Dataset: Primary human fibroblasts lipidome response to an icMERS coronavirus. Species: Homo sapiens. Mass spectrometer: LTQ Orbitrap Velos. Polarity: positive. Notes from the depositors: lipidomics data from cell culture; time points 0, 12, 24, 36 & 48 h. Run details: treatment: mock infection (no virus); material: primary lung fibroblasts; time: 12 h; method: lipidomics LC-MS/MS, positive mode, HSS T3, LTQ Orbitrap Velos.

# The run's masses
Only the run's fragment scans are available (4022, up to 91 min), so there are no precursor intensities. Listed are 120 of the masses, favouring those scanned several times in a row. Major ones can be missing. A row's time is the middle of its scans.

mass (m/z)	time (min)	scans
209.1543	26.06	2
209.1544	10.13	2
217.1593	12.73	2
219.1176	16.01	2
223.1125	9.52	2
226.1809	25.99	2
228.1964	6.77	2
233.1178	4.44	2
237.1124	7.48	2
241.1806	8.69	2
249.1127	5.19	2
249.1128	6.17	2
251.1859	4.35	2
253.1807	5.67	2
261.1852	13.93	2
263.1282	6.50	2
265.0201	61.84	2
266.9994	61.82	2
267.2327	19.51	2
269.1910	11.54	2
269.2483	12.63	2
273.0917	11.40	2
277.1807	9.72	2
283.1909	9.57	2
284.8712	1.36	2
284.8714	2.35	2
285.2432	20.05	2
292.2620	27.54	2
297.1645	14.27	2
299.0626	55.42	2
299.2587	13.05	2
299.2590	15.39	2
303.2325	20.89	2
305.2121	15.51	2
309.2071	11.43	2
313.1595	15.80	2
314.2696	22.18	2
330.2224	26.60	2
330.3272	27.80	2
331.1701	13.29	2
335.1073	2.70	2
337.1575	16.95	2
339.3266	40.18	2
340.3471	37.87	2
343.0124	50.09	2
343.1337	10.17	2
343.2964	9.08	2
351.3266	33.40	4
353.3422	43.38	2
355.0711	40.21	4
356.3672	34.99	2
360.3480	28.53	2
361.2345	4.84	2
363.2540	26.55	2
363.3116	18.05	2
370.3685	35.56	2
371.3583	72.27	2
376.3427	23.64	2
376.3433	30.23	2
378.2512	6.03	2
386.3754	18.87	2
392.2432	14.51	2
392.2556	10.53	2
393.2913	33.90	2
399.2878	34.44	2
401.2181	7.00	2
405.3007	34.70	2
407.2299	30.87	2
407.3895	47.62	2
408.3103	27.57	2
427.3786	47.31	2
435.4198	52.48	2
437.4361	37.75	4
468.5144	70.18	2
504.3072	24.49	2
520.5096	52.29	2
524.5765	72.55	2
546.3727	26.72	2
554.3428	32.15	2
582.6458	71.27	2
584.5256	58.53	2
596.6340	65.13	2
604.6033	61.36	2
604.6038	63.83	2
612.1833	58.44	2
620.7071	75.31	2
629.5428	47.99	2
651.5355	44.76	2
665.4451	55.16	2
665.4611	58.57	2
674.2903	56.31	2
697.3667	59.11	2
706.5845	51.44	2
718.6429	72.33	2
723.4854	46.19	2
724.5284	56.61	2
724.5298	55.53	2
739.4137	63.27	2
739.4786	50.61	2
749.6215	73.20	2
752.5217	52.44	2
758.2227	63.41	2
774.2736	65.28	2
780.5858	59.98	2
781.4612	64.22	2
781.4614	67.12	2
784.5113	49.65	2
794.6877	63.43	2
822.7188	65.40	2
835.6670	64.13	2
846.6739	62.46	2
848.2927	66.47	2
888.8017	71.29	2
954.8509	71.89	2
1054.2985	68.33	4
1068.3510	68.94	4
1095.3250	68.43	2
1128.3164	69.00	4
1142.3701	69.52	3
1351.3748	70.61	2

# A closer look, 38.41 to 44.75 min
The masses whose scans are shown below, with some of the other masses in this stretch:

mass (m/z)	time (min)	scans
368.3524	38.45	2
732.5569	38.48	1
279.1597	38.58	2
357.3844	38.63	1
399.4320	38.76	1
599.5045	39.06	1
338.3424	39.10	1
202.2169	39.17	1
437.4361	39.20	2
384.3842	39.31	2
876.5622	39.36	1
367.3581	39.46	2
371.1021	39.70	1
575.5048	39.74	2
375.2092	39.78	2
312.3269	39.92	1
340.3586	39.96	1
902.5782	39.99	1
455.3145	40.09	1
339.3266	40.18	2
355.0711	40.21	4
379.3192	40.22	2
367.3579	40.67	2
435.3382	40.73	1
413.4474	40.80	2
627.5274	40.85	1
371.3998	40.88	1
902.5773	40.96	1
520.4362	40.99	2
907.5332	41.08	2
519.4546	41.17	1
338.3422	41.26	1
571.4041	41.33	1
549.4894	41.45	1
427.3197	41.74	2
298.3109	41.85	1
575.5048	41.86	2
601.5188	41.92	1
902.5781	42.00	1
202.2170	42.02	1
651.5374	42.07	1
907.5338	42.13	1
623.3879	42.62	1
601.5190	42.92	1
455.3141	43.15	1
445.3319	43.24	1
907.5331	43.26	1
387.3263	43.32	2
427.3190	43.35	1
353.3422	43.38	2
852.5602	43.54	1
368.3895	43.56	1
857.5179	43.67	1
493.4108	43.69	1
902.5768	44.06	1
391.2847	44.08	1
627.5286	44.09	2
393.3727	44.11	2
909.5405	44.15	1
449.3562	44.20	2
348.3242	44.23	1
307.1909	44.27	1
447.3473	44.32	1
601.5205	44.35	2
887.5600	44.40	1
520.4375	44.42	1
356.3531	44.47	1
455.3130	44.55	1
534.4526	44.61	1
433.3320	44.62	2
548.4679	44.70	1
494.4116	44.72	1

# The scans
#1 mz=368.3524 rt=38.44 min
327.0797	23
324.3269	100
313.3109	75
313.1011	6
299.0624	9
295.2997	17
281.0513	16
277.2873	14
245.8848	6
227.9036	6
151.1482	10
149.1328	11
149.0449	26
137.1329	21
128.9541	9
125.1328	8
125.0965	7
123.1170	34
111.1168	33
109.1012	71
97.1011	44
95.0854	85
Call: Ion formula probably C23H46NO2+. (p = 0.67).
Assigned peaks:
- 95.0854: C7H11+
- 97.1011: C7H13+
- 109.1012: C8H13+
- 111.1168: C8H15+
- 123.1170: C9H15+
- 125.0965: C8H13O+
- 125.1328: C9H17+
- 137.1329: C10H17+
- 149.1328: C11H17+
- 151.1482: C11H19+
- 295.2997: C20H39O+
- 313.3109: C20H41O2+
- 324.3269: C21H42NO+

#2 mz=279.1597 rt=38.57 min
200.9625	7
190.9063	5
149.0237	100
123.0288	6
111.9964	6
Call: Likely formula C16H22O4 ([M+H]+, ion C16H23O4+). (p = 0.78). Class: Benzene and substituted derivatives.
Assigned peaks:
- 149.0237: C8H5O3+
Possible structures for C16H22O4 [M+H]+ (probability):
- Octyl hydrogen phthalate, CCCCCCCCOC(=O)c1ccccc1C(=O)O 0.28
- Diisobutyl phthalate, CC(C)COC(=O)c1ccccc1C(=O)OCC(C)C 0.07
- Dibutyl phthalate, CCCCOC(=O)c1ccccc1C(=O)OCCCC 0.07
- 2-Methyl butyl propyl phthalate, CCCOC(=O)c1ccccc1C(=O)OCC(C)CC 0.03
- something else 0.55

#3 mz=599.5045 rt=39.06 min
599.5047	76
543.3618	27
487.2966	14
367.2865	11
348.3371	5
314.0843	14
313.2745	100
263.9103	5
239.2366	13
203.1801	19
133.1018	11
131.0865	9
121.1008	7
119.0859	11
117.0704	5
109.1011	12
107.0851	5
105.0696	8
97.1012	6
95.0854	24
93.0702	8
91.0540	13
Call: Ion formula probably C39H67O4+. (p = 0.83). Class: Glycerolipids.
Assigned peaks:
- 91.0540: C7H7+
- 93.0702: C7H9+
- 95.0854: C7H11+
- 97.1012: C7H13+
- 105.0696: C8H9+
- 107.0851: C8H11+
- 109.1011: C8H13+
- 117.0704: C9H9+
- 119.0859: C9H11+
- 121.1008: C9H13+
- 131.0865: C10H11+
- 133.1018: C10H13+
- 203.1801: C15H23+
- 239.2366: C16H31O+
- 313.2745: C19H37O3+
- 367.2865: C22H39O4+
- 599.5047: precursor

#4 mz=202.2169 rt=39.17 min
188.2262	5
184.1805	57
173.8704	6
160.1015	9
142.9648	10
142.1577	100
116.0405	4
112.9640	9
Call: Composition C12H28NO+; not identified further.

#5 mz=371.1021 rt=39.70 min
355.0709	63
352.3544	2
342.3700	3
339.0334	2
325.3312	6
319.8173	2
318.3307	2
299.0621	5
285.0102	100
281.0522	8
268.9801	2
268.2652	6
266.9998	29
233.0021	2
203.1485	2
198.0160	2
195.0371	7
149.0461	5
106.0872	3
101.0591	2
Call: Likely siloxane background ion. A better scan would help confirm this. (p = 0.93)

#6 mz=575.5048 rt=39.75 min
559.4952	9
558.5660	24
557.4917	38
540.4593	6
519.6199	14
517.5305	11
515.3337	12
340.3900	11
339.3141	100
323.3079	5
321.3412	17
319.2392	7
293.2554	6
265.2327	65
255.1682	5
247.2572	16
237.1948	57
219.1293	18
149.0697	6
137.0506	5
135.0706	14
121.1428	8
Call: Ion formula probably C37H67O4+. Much of the strong signal is not assigned to this ion.

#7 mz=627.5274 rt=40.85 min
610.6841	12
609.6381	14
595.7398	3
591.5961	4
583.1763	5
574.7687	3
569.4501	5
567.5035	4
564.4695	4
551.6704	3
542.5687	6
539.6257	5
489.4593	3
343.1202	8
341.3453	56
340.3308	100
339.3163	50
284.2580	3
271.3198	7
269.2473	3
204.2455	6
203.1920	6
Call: Ion formula probably C41H69O4+. The selected precursor is its M+2 isotope peak.

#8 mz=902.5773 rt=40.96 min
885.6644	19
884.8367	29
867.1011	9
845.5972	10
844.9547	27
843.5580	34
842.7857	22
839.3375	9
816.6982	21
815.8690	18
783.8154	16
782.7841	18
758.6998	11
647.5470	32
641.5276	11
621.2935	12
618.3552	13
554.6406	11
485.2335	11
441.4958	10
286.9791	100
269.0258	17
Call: Ion formula probably C47H85NO13P+.

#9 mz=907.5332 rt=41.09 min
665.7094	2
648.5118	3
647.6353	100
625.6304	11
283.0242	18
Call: Composition C47H81NaO13P+; not identified further. A better scan would help confirm this. Much of the strong signal is not assigned to this ion.

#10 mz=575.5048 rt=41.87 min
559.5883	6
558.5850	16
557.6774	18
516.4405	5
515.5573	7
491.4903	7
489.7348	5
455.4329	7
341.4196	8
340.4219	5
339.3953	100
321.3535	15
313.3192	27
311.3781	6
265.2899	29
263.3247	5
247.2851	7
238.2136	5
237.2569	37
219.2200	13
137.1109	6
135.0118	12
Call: Ion formula probably C37H67O4+.

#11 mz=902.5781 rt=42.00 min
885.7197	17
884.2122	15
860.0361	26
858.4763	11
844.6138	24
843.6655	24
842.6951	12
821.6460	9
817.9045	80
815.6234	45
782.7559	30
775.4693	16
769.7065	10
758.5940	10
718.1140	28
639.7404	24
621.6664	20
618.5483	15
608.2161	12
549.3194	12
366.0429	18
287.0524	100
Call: Ion formula probably C47H85NO13P+. Another ion of the same compound would help confirm this. Much of the strong signal is not assigned to this ion.

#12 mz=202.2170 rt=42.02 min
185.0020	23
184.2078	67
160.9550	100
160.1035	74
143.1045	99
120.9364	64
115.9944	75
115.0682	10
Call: Ion formula probably C12H28NO+. Much of the strong signal is not assigned to this ion.

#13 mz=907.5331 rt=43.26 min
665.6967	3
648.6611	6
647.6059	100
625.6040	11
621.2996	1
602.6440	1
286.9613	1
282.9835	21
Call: Composition C47H81NaO13P+; not identified further. A better scan would help confirm this.

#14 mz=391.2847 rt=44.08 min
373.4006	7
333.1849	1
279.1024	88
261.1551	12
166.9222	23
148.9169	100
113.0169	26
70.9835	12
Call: Ion formula probably C24H39O4+. A better scan would help confirm this. Much of the strong signal is not assigned to this ion.

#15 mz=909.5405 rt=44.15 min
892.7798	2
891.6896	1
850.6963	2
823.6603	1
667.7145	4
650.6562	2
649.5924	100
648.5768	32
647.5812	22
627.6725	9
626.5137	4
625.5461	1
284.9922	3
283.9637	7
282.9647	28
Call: Probably PI 38:5, C47H81O13P, as [M+Na]+. The selected precursor is its M+2 isotope peak. (p = 0.84)

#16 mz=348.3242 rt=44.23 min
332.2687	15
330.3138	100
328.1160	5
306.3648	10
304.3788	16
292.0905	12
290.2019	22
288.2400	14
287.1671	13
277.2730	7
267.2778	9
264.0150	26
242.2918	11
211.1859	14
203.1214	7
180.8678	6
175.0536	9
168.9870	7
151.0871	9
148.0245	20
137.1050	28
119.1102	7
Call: Losses from the precursor: H2O to 330.3138.

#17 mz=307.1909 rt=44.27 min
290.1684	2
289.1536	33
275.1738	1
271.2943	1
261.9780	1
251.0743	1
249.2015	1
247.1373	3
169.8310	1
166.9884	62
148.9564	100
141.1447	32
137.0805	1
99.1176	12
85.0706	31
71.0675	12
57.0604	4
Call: Composition C18H27O4+; not identified further. A better scan would help confirm this. Much of the strong signal is not assigned to this ion.

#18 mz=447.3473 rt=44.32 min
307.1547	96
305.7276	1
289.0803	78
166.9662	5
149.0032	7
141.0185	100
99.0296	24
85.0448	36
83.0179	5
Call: Ion formula probably C28H47O4+. A better scan would help confirm this. Much of the strong signal is not assigned to this ion.

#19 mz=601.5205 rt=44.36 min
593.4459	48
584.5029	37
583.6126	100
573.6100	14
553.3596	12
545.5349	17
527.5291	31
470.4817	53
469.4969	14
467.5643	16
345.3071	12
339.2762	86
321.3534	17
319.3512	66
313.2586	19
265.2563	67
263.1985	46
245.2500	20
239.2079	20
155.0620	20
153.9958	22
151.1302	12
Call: Ion formula probably C39H69O4+. A better scan would help confirm this. Much of the strong signal is not assigned to this ion.

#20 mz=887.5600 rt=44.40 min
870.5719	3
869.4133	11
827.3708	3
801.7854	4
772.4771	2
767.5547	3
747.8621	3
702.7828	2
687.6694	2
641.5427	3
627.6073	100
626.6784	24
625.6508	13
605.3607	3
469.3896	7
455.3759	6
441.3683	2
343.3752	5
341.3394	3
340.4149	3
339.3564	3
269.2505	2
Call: Tentatively the lipid PI 38:5 (C47H81O13P, [M+H]+). The selected precursor is its M+2 isotope peak. (p = 0.65)

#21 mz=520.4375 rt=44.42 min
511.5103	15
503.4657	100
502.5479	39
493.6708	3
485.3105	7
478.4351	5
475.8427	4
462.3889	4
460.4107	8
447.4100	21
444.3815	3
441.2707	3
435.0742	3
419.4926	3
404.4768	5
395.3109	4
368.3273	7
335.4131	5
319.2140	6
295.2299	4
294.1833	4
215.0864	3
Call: Ion formula probably C32H58NO4+. A better scan would help confirm this. Much of the strong signal is not assigned to this ion.

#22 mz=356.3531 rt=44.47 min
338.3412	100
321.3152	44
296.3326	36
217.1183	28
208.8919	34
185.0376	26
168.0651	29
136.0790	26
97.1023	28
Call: Composition C22H46NO2+; not identified further. (p = 1.00).
Assigned peaks:
- 97.1023: C7H13+
- 296.3326: C20H42N+
- 321.3152: C22H41O+
- 338.3412: C22H44NO+

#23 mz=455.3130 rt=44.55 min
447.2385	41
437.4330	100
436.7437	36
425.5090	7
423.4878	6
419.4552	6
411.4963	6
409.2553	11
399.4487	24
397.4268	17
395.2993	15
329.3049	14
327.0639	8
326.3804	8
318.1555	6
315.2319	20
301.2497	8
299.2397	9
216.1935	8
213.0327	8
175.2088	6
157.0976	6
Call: Ion formula probably C27H44NaO4+. Another ion of the same compound would help confirm this.

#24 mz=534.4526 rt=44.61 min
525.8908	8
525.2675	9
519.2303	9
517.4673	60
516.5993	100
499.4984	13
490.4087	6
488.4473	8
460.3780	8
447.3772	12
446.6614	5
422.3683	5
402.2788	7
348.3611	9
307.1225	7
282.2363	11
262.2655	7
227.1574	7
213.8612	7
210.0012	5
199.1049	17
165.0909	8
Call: Ion formula probably C33H60NO4+. Much of the strong signal is not assigned to this ion.

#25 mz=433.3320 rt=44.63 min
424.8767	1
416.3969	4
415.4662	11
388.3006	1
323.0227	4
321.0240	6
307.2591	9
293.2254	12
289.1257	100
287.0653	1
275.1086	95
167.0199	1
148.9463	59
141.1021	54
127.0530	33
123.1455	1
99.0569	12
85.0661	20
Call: Ion formula probably C27H45O4+. A better scan would help confirm this. Much of the strong signal is not assigned to this ion.

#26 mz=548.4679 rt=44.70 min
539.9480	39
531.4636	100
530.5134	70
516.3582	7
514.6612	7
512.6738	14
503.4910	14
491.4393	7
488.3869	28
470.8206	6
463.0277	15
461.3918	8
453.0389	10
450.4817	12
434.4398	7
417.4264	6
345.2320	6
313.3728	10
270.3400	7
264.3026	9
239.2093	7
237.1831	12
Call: Ion formula probably C34H62NO4+.

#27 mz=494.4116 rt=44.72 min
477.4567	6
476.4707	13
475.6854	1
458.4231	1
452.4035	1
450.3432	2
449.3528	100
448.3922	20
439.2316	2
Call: Ion formula probably C32H52N3O+. (p = 0.51).
Assigned peaks:
- 449.3528: C30H45N2O+

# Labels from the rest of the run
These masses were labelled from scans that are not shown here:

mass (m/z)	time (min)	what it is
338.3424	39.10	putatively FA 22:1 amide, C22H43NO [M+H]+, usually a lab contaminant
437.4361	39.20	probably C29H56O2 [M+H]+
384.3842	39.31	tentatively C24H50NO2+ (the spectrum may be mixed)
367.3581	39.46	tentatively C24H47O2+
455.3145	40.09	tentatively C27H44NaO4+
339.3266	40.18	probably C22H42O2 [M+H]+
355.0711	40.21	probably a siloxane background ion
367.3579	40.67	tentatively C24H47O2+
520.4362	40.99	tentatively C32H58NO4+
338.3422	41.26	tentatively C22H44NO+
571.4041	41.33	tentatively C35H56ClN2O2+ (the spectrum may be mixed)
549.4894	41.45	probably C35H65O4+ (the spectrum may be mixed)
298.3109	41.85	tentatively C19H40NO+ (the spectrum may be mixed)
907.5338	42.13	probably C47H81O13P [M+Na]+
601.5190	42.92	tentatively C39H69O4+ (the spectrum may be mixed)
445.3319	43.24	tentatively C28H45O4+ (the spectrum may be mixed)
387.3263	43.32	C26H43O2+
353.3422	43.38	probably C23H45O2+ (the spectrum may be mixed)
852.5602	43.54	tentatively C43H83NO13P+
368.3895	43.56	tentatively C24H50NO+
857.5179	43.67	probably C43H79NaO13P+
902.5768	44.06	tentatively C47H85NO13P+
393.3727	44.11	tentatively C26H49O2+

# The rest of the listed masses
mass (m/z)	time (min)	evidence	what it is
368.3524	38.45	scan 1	tentatively C23H46NO2+
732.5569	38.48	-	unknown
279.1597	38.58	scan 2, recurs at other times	probably C16H22O4 [M+H]+ (perhaps background, or a peak's tail)
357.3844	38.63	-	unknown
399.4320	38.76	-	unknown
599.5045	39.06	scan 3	tentatively C39H67O4+
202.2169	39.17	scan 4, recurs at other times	probably C12H28NO+ (perhaps background, or a peak's tail)
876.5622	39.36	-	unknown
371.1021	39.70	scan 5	probably a siloxane background ion
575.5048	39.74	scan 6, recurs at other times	tentatively C37H67O4+ (the spectrum may be mixed) (perhaps background, or a peak's tail)
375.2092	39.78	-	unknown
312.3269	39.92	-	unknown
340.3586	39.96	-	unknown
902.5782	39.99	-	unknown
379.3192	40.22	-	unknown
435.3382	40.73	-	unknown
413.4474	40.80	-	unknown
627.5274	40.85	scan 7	perhaps an isotope peak of C41H69O4+
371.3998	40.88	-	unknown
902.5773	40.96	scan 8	tentatively C47H85NO13P+
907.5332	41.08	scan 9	probably C47H81NaO13P+ (the spectrum may be mixed)
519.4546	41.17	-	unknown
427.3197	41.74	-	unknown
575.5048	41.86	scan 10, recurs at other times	tentatively C37H67O4+ (perhaps background, or a peak's tail)
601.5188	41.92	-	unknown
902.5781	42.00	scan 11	tentatively C47H85NO13P+ (the spectrum may be mixed)
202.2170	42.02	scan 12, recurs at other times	tentatively C12H28NO+ (the spectrum may be mixed) (perhaps background, or a peak's tail)
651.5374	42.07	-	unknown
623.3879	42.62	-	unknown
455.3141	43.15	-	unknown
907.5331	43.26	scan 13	probably C47H81NaO13P+
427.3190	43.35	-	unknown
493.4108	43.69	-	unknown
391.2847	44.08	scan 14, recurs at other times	tentatively C24H39O4+ (the spectrum may be mixed) (perhaps background, or a peak's tail)
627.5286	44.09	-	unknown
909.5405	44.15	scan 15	perhaps an isotope peak of C47H81NaO13P+
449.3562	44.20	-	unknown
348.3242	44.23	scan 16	unknown
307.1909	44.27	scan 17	probably C18H27O4+ (the spectrum may be mixed)
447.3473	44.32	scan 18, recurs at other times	tentatively C28H47O4+ (the spectrum may be mixed) (perhaps background, or a peak's tail)
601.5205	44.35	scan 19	tentatively C39H69O4+ (the spectrum may be mixed)
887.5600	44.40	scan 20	perhaps an isotope peak of C47H82O13P+
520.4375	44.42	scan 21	tentatively C32H58NO4+ (the spectrum may be mixed)
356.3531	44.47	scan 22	C22H46NO2+
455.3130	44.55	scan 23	tentatively C27H44NaO4+
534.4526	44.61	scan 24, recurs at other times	tentatively C33H60NO4+ (the spectrum may be mixed) (perhaps background, or a peak's tail)
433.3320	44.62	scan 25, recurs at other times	tentatively C27H45O4+ (the spectrum may be mixed) (perhaps background, or a peak's tail)
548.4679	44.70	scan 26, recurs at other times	tentatively C34H62NO4+ (perhaps background, or a peak's tail)
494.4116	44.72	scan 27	tentatively C32H52N3O+